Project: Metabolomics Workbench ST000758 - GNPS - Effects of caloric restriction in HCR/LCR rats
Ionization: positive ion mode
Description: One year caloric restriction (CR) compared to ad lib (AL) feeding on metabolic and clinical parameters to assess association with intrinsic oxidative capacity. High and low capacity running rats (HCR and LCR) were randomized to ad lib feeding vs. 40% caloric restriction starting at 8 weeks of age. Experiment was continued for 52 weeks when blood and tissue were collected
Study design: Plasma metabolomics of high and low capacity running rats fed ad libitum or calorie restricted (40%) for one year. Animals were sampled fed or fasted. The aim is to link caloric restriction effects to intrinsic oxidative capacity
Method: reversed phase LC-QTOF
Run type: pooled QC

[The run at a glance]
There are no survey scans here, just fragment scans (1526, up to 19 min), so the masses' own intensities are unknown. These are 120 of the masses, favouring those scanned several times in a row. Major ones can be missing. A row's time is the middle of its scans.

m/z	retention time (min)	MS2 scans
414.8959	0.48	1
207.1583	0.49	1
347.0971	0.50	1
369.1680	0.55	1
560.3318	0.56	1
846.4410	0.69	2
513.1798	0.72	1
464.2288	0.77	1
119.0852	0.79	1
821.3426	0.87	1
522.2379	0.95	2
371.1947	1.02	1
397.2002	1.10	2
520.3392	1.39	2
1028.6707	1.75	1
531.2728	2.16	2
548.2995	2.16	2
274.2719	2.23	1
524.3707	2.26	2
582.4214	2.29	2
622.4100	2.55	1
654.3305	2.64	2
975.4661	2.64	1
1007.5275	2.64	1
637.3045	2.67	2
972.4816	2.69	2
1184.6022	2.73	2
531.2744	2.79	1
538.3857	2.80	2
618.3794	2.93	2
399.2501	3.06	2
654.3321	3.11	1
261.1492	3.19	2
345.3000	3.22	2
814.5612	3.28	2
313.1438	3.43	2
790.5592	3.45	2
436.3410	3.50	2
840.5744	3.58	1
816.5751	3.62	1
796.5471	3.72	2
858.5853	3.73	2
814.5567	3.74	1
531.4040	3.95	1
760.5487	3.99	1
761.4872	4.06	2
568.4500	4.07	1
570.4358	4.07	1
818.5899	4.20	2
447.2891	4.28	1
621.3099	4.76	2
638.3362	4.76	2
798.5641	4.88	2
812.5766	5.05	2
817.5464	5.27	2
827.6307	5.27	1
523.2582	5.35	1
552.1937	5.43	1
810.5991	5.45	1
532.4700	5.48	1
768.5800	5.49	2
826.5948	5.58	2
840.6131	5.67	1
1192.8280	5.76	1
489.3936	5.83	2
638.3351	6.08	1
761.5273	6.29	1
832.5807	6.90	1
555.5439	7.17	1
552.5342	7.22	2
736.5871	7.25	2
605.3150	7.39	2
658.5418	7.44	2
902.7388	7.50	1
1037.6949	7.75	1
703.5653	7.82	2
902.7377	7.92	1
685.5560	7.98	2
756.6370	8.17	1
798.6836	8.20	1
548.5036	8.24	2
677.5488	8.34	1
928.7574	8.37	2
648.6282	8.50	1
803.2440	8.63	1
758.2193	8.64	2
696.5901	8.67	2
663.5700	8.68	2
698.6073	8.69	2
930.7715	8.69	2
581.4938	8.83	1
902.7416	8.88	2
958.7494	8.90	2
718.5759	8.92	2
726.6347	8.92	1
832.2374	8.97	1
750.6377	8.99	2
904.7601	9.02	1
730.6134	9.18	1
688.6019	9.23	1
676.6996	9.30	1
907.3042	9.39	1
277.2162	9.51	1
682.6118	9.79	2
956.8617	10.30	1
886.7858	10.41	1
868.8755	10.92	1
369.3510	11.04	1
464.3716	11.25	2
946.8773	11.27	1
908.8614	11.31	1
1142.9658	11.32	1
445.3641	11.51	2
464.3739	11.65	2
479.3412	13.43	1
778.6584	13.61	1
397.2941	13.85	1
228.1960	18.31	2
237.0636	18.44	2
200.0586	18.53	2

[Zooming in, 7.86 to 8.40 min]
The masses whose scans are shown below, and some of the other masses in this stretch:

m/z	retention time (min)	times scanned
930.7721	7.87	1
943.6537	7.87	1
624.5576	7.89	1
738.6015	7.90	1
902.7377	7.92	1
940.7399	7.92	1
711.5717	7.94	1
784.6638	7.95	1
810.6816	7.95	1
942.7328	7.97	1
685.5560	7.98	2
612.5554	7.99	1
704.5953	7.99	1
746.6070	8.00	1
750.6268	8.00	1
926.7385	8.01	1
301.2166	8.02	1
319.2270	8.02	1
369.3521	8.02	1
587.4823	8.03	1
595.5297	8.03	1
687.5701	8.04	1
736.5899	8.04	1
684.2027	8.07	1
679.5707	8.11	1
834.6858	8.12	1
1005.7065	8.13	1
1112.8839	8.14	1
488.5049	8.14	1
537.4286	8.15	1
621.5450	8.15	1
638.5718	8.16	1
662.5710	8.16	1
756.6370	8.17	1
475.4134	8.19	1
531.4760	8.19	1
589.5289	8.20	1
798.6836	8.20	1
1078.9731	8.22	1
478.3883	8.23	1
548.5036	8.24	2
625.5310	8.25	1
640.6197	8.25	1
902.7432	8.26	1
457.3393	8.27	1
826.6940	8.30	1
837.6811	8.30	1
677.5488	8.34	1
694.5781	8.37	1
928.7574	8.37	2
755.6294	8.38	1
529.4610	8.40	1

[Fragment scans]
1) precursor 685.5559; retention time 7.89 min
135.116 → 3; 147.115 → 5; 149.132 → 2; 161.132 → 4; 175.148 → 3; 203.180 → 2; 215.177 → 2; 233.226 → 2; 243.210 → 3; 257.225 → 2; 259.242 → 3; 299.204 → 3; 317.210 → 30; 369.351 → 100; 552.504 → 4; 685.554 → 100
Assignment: Ion formula probably C47H73O3+.
Peaks: 317.210 = C20H29O3+; 369.351 = C27H45+; 685.554 = precursor
Candidates, with the chance of each: CCCCCC(O)C=CC1C(=O)C=CC1CC=CCCCC(=O)OC1CCC2(C)C(=CCC3C2CCC2(C)C(C(C)CCCC(C)C)CCC32)C1 as [M+H-H2O]+: 0.12; CCCCCC=CC=C1C(=O)C=CC1CC=CCCCC(=O)OC1CCC2(C)C(=CCC3C2CCC2(C)C(C(C)CCCC(C)C)CCC32)C1 as [M+H]+ (in silico): 0.05; CCCCCC(O)C=CC1C(O)CC(=O)C1CC=CCCCC(=O)OC1CCC2(C)C(=CCC3C2CCC2(C)C(C(C)CCCC(C)C)CCC32)C1 as [M+H-2H2O]+: 0.05; not listed: 0.78

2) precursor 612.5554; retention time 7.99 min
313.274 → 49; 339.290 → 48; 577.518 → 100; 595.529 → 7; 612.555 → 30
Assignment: The fragments point to diacylglycerol: DG 16:0_18:1, C37H70O5, [M+NH4]+. Double-bond positions are not determined.
Peaks: 313.274 = C19H37O3+; 339.290 = C21H39O3+; 577.518 = C37H69O4+ (H2O + NH3 lost); 595.529 = C37H71O5+ (NH3 lost); 612.555 = precursor

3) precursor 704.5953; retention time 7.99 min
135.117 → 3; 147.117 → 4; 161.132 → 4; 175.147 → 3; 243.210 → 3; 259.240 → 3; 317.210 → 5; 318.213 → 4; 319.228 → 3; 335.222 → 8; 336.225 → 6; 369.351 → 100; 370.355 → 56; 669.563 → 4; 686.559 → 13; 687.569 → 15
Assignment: Ion formula probably C42H83KNO4+. This ion alone may not settle the call.
Peaks: 369.351 = C27H45+; 687.569 = C42H80KO4+ (NH3 lost)

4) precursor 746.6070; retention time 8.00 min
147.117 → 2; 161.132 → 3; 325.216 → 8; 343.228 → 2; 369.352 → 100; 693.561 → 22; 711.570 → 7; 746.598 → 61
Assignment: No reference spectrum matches. Ranked ion formulas (unconfirmed): C42H85NO7P+, score 0.47; C49H80NO4+, score 0.10.

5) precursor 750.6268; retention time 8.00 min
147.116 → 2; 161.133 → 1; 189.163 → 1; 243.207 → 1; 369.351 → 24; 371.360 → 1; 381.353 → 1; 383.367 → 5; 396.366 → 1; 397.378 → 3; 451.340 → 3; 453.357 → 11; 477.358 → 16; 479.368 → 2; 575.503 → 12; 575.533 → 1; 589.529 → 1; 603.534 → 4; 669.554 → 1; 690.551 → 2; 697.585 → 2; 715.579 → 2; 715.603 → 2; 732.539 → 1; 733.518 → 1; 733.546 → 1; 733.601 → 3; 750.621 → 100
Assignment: Ion formula probably C45H84NO7+.
Peaks: 147.116 = C11H15+; 161.133 = C12H17+; 369.351 = C27H45+; 381.353 = C28H45+; 383.367 = C28H47+; 451.340 = C27H47O5+; 453.357 = C27H49O5+; 477.358 = C29H49O5+; 575.503 = C37H67O4+; 603.534 = C39H71O4+; 733.601 = C45H81O7+ (NH3 lost); 750.621 = precursor

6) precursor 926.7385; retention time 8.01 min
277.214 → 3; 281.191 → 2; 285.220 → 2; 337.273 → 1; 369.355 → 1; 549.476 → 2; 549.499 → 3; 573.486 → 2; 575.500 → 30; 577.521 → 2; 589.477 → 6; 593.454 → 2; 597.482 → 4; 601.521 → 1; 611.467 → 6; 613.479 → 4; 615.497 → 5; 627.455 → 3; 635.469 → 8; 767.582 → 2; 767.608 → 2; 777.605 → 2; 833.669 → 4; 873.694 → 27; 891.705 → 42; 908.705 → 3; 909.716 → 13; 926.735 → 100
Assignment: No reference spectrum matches. Formula: undetermined. Precursor loses NH3 to 909.716, H2O + NH3 to 891.705.

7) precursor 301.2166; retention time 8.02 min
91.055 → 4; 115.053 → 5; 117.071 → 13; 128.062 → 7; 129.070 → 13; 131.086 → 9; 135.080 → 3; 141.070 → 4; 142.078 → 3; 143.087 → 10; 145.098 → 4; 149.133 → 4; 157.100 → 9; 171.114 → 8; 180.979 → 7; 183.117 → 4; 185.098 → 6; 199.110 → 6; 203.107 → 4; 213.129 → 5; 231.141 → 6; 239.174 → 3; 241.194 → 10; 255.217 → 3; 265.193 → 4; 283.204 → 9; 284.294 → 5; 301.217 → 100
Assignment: Composition C20H29O2+; not identified further.
Peaks: 91.055 = C7H7+; 128.062 = C10H8+•; 129.070 = C10H9+; 131.086 = C10H11+; 135.080 = C9H11O+; 141.070 = C11H9+; 142.078 = C11H10+•; 149.133 = C11H17+; 157.100 = C12H13+; 183.117 = C14H15+; 199.110 = C14H15O+; 203.107 = C13H15O2+ (C7H14 lost); 213.129 = C15H17O+ (C5H12O lost); 241.194 = C18H25+ (C2H4O2 lost); 283.204 = C20H27O+ (H2O lost); 301.217 = precursor

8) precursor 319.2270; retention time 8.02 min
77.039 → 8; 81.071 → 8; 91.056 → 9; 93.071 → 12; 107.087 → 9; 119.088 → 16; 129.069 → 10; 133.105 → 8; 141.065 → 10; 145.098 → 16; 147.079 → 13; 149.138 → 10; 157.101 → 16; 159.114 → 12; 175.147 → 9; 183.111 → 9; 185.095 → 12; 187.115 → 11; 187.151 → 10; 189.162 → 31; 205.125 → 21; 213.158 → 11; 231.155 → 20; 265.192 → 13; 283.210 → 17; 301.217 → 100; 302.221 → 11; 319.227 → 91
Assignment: Composition C20H31O3+; not identified further.

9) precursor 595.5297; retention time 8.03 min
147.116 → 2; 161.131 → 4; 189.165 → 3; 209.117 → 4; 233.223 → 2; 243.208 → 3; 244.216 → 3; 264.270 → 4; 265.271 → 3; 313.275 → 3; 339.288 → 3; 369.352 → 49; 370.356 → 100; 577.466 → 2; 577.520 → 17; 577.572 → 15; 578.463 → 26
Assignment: Comes out with scan 2, and the two masses fit one molecule, C37H70O5, as [M+NH4]+ there and [M+H]+ here. The ion is then C37H71O5+.

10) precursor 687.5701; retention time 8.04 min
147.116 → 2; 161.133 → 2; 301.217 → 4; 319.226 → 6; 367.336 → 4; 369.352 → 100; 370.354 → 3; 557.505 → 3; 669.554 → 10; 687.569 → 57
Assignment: Ion C47H75O3+, likely [M+H]+ of C47H74O3; structure open. Likely class: Steroids and steroid derivatives. A better scan would help confirm this.
Peaks: 301.217 = C20H29O2+; 319.226 = C20H31O3+; 369.352 = C27H45+; 687.569 = precursor

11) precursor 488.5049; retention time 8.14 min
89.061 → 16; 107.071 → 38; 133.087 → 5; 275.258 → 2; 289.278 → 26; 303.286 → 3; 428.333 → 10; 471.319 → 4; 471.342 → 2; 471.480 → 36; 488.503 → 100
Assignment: Ion C30H66NO3+, likely [M+NH4]+ of C30H62O3; structure open. Likely class: Organooxygen compounds.
Peaks: 107.071 = C4H11O3+; 275.258 = C16H35O3+; 471.480 = C30H63O3+ (NH3 lost); 488.503 = precursor
Candidates for C30H62O3 [M+NH4]+, with the chance of each: 1-[2-(2-tridecoxyethoxy)ethoxy]tridecane, CCCCCCCCCCCCCOCCOCCOCCCCCCCCCCCCC: 0.22; 1-[2-(2-dodecoxyethoxy)ethoxy]tetradecane, CCCCCCCCCCCCCCOCCOCCOCCCCCCCCCCCC: 0.09; CCCCCCCCCCCCCCCCCCCCCCCCCCOCCOCCO (in silico): 0.04; not listed: 0.65

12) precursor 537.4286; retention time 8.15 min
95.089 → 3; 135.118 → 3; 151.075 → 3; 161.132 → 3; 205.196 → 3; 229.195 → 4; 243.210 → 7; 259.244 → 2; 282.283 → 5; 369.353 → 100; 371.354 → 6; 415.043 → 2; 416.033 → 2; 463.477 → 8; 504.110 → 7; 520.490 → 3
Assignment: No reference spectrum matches. Ranked ion formulas (unconfirmed): C36H57O3+, score 0.52. Assuming C36H57O3+: fragment formulas: 371.354 C23H47O3+, 369.353 C27H45+, 243.210 C18H27+, 229.195 C17H25+.

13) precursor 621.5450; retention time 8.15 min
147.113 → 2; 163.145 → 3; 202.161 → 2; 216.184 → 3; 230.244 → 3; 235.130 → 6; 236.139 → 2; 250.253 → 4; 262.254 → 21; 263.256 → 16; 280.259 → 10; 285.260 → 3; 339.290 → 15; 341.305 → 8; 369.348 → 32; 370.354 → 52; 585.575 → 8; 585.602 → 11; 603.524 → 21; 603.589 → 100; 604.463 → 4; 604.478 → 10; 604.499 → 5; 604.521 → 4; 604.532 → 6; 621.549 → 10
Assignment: Ion formula probably C39H73O5+. A better scan would help confirm this. Some main peaks are unassigned, so the spectrum may be mixed.

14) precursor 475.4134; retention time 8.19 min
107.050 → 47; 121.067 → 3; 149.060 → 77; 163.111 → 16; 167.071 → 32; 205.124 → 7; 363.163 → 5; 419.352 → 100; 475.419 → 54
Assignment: Tentatively octadecyl 3-(3-tert-butyl-4-hydroxyphenyl)propanoate, CCCCCCCCCCCCCCCCCCOC(=O)CCc1ccc(O)c(C(C)(C)C)c1 or a related isomer (C31H54O3, [M+H]+). Likely class: Fatty Acyls.
Peaks: 107.050 = C7H7O+; 149.060 = C9H9O2+; 163.111 = C11H15O+; 167.071 = C9H11O3+; 205.124 = C13H17O2+; 419.352 = C27H47O3+ (C4H8 lost); 475.419 = precursor

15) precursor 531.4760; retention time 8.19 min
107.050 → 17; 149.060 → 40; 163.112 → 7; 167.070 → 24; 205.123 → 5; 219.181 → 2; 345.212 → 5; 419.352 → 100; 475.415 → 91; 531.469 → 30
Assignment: [M+H]+ of C35H62O3; probably Irganox 1076, CCCCCCCCCCCCCCCCCCOC(=O)CCc1cc(C(C)(C)C)c(O)c(C(C)(C)C)c1 or a near isomer.
Peaks: 107.050 = C7H7O+; 149.060 = C9H9O2+; 163.112 = C11H15O+; 167.070 = C9H11O3+; 205.123 = C13H17O2+; 419.352 = C27H47O3+; 475.415 = C31H55O3+ (C4H8 lost)

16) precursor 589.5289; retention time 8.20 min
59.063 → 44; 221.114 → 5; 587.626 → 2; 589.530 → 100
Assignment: Composition C37H69N2O3+; not identified further. This ion alone may not settle the call.

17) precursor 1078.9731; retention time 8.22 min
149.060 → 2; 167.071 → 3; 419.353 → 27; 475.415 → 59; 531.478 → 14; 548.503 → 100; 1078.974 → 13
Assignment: Appears at about the same time as scan 15, and the two masses fit one molecule, C35H62O3, as [M+H]+ there and [2M+NH4]+ here. The ion is then C70H128NO6+.

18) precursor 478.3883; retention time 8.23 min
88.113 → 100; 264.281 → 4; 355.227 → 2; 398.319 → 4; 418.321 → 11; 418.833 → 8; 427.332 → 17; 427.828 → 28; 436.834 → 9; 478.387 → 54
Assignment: Ion formula probably C29H52NO4+. A better scan would help confirm this.

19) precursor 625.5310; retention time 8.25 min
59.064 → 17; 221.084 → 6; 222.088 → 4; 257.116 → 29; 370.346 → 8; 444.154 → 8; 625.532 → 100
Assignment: Ion formula probably C40H69N2O3+. This ion alone may not settle the call.
Peaks: 221.084 = C15H11NO+•; 257.116 = C16H17O3+; 370.346 = C26H44N+; 625.532 = precursor

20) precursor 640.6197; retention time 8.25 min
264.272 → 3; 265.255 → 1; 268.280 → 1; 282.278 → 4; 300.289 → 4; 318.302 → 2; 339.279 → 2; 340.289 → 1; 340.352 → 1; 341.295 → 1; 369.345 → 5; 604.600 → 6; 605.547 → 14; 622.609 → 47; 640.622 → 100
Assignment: Composition C40H82NO4+; not identified further. A better scan would help confirm this.

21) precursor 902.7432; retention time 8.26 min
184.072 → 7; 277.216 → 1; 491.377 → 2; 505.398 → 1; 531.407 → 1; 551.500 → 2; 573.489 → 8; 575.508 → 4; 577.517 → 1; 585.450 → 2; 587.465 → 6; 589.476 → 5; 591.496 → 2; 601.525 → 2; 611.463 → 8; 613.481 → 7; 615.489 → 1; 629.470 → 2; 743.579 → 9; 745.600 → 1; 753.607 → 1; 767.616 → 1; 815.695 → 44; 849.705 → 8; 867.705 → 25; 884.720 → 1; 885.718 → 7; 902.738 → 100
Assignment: Ion formula probably C55H100NO8+.
Peaks: 573.489 = C37H65O4+; 575.508 = C37H67O4+; 585.450 = C37H61O5+; 587.465 = C37H63O5+; 591.496 = C37H67O5+; 613.481 = C39H65O5+; 743.579 = C46H79O7+; 849.705 = C51H95NO8+•; 867.705 = C55H95O7+ (H2O + NH3 lost); 885.718 = C55H97O8+ (NH3 lost); 902.738 = precursor

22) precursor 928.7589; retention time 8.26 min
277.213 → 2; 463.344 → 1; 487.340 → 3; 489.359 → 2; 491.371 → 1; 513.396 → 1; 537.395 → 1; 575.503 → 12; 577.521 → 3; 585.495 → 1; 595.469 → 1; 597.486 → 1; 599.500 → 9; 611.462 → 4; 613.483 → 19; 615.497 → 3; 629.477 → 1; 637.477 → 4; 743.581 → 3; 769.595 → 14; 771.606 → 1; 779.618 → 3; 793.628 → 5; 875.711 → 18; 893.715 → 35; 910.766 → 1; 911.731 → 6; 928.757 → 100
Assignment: Ion formula probably C57H102NO8+.
Peaks: 487.340 = C30H47O5+; 489.359 = C30H49O5+; 575.503 = C37H67O4+; 577.521 = C37H69O4+; 599.500 = C39H67O4+; 613.483 = C39H65O5+; 615.497 = C39H67O5+; 743.581 = C46H79O7+; 769.595 = C48H81O7+; 875.711 = C57H95O6+ (2 H2O + NH3 lost); 911.731 = C57H99O8+ (NH3 lost); 928.757 = precursor

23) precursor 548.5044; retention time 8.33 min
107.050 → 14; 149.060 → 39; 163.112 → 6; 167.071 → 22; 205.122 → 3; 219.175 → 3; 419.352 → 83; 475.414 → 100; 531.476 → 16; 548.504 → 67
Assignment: Elutes with scan 15, and the two masses fit one molecule, C35H62O3, as [M+H]+ there and [M+NH4]+ here. [M+NH4]+ of C35H62O3; probably Irganox 1076, CCCCCCCCCCCCCCCCCCOC(=O)CCc1cc(C(C)(C)C)c(O)c(C(C)(C)C)c1 or a near isomer.
Peaks: 107.050 = C7H7O+; 149.060 = C9H9O2+; 163.112 = C11H15O+; 167.071 = C9H11O3+; 419.352 = C27H47O3+; 475.414 = C31H55O3+ (C4H11N lost); 531.476 = C35H63O3+ (NH3 lost); 548.504 = precursor
Candidates for C35H62O3 [M+NH4]+, with the chance of each: Irganox 1076, CCCCCCCCCCCCCCCCCCOC(=O)CCc1cc(C(C)(C)C)c(O)c(C(C)(C)C)c1: 0.39; octadecyl 3-(2,3-ditert-butyl-4-hydroxyphenyl)propanoate, CCCCCCCCCCCCCCCCCCOC(=O)CCc1ccc(O)c(C(C)(C)C)c1C(C)(C)C: 0.03; not listed: 0.58

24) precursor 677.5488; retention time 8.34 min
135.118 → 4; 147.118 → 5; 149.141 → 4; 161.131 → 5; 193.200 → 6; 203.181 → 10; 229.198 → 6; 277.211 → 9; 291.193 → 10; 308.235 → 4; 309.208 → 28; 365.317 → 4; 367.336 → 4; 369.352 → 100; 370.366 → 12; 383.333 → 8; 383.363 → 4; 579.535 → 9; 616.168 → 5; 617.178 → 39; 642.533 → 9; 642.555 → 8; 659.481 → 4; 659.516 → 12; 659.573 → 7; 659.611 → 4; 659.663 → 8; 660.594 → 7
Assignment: Ion formula probably C45H73O4+.
Peaks: 135.118 = C10H15+; 147.118 = C11H15+; 309.208 = C18H29O4+; 367.336 = C27H43+; 369.352 = C27H45+; 383.333 = C27H43O+

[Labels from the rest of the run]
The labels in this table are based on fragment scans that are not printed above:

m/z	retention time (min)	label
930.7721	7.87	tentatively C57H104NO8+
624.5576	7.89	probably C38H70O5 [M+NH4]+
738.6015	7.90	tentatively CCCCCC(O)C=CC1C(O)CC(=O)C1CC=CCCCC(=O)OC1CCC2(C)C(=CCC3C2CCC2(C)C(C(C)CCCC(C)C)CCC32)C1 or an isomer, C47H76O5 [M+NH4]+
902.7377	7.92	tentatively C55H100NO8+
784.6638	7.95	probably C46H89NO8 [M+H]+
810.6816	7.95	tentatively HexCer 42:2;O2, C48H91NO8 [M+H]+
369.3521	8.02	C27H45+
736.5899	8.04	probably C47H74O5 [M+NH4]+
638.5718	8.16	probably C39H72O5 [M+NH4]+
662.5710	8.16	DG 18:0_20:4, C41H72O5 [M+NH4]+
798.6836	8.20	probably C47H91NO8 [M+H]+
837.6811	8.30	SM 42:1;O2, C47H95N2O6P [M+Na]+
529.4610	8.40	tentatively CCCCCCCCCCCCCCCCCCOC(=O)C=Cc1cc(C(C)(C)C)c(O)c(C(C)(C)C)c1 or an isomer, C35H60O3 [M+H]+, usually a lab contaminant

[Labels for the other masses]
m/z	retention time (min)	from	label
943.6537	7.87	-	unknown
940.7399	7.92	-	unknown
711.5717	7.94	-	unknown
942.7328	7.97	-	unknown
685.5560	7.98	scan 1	tentatively C47H73O3+
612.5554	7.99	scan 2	DG 16:0_18:1, C37H70O5 [M+NH4]+
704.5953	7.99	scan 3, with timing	tentatively C42H83KNO4+, though it may just be [M+NH4]+ of the molecule that gives 687.5701 (C47H74O3)
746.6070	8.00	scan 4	unknown
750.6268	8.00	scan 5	tentatively C45H84NO7+
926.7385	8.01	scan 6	unknown
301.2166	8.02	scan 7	C20H29O2+
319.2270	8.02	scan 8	probably C20H31O3+
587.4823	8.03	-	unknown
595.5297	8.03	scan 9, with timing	probably [M+H]+ of the molecule that gives 612.5554 (DG 16:0_18:1)
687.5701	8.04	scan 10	probably C47H74O3 [M+H]+
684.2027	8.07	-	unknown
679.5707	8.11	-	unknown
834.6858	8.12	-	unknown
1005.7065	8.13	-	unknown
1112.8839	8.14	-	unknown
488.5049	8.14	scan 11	probably C30H62O3 [M+NH4]+
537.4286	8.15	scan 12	unknown
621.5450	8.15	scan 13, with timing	probably [M+H]+ of the molecule that gives 638.5718 (C39H72O5)
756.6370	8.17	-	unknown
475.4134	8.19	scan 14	tentatively octadecyl 3-(3-tert-butyl-4-hydroxyphenyl)propanoate or an isomer, C31H54O3 [M+H]+, usually a lab contaminant
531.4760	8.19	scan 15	likely Irganox 1076 or an isomer, C35H62O3 [M+H]+, usually a lab contaminant
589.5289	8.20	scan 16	probably C37H69N2O3+
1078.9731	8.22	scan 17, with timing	probably [2M+NH4]+ of the molecule that gives 531.4760 (likely Irganox 1076 or an isomer), usually a lab contaminant
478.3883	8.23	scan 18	tentatively C29H52NO4+
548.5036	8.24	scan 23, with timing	probably [M+NH4]+ of the molecule that gives 531.4760 (likely Irganox 1076 or an isomer), usually a lab contaminant
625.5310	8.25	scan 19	tentatively C40H69N2O3+
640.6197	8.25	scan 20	probably C40H82NO4+
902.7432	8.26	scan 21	tentatively C55H100NO8+
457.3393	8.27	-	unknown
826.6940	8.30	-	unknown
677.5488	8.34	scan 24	tentatively C45H73O4+
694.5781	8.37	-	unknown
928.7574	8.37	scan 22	tentatively C57H102NO8+
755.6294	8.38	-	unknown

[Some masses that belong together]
- At 7.99 min, 2 masses probably come from one molecule, DG 16:0_18:1 (C37H70O5): 612.5554 [M+NH4]+ and 595.5297 [M+H]+.
- At 8.16 min, 2 masses probably come from one molecule, C39H72O5: 638.5718 [M+NH4]+ and 621.5450 [M+H]+.
- At 8.19 min, 3 masses probably come from one molecule, likely Irganox 1076 or an isomer (C35H62O3), usually a lab contaminant: 531.4760 [M+H]+, 548.5036 [M+NH4]+ and 1078.9731 [2M+NH4]+.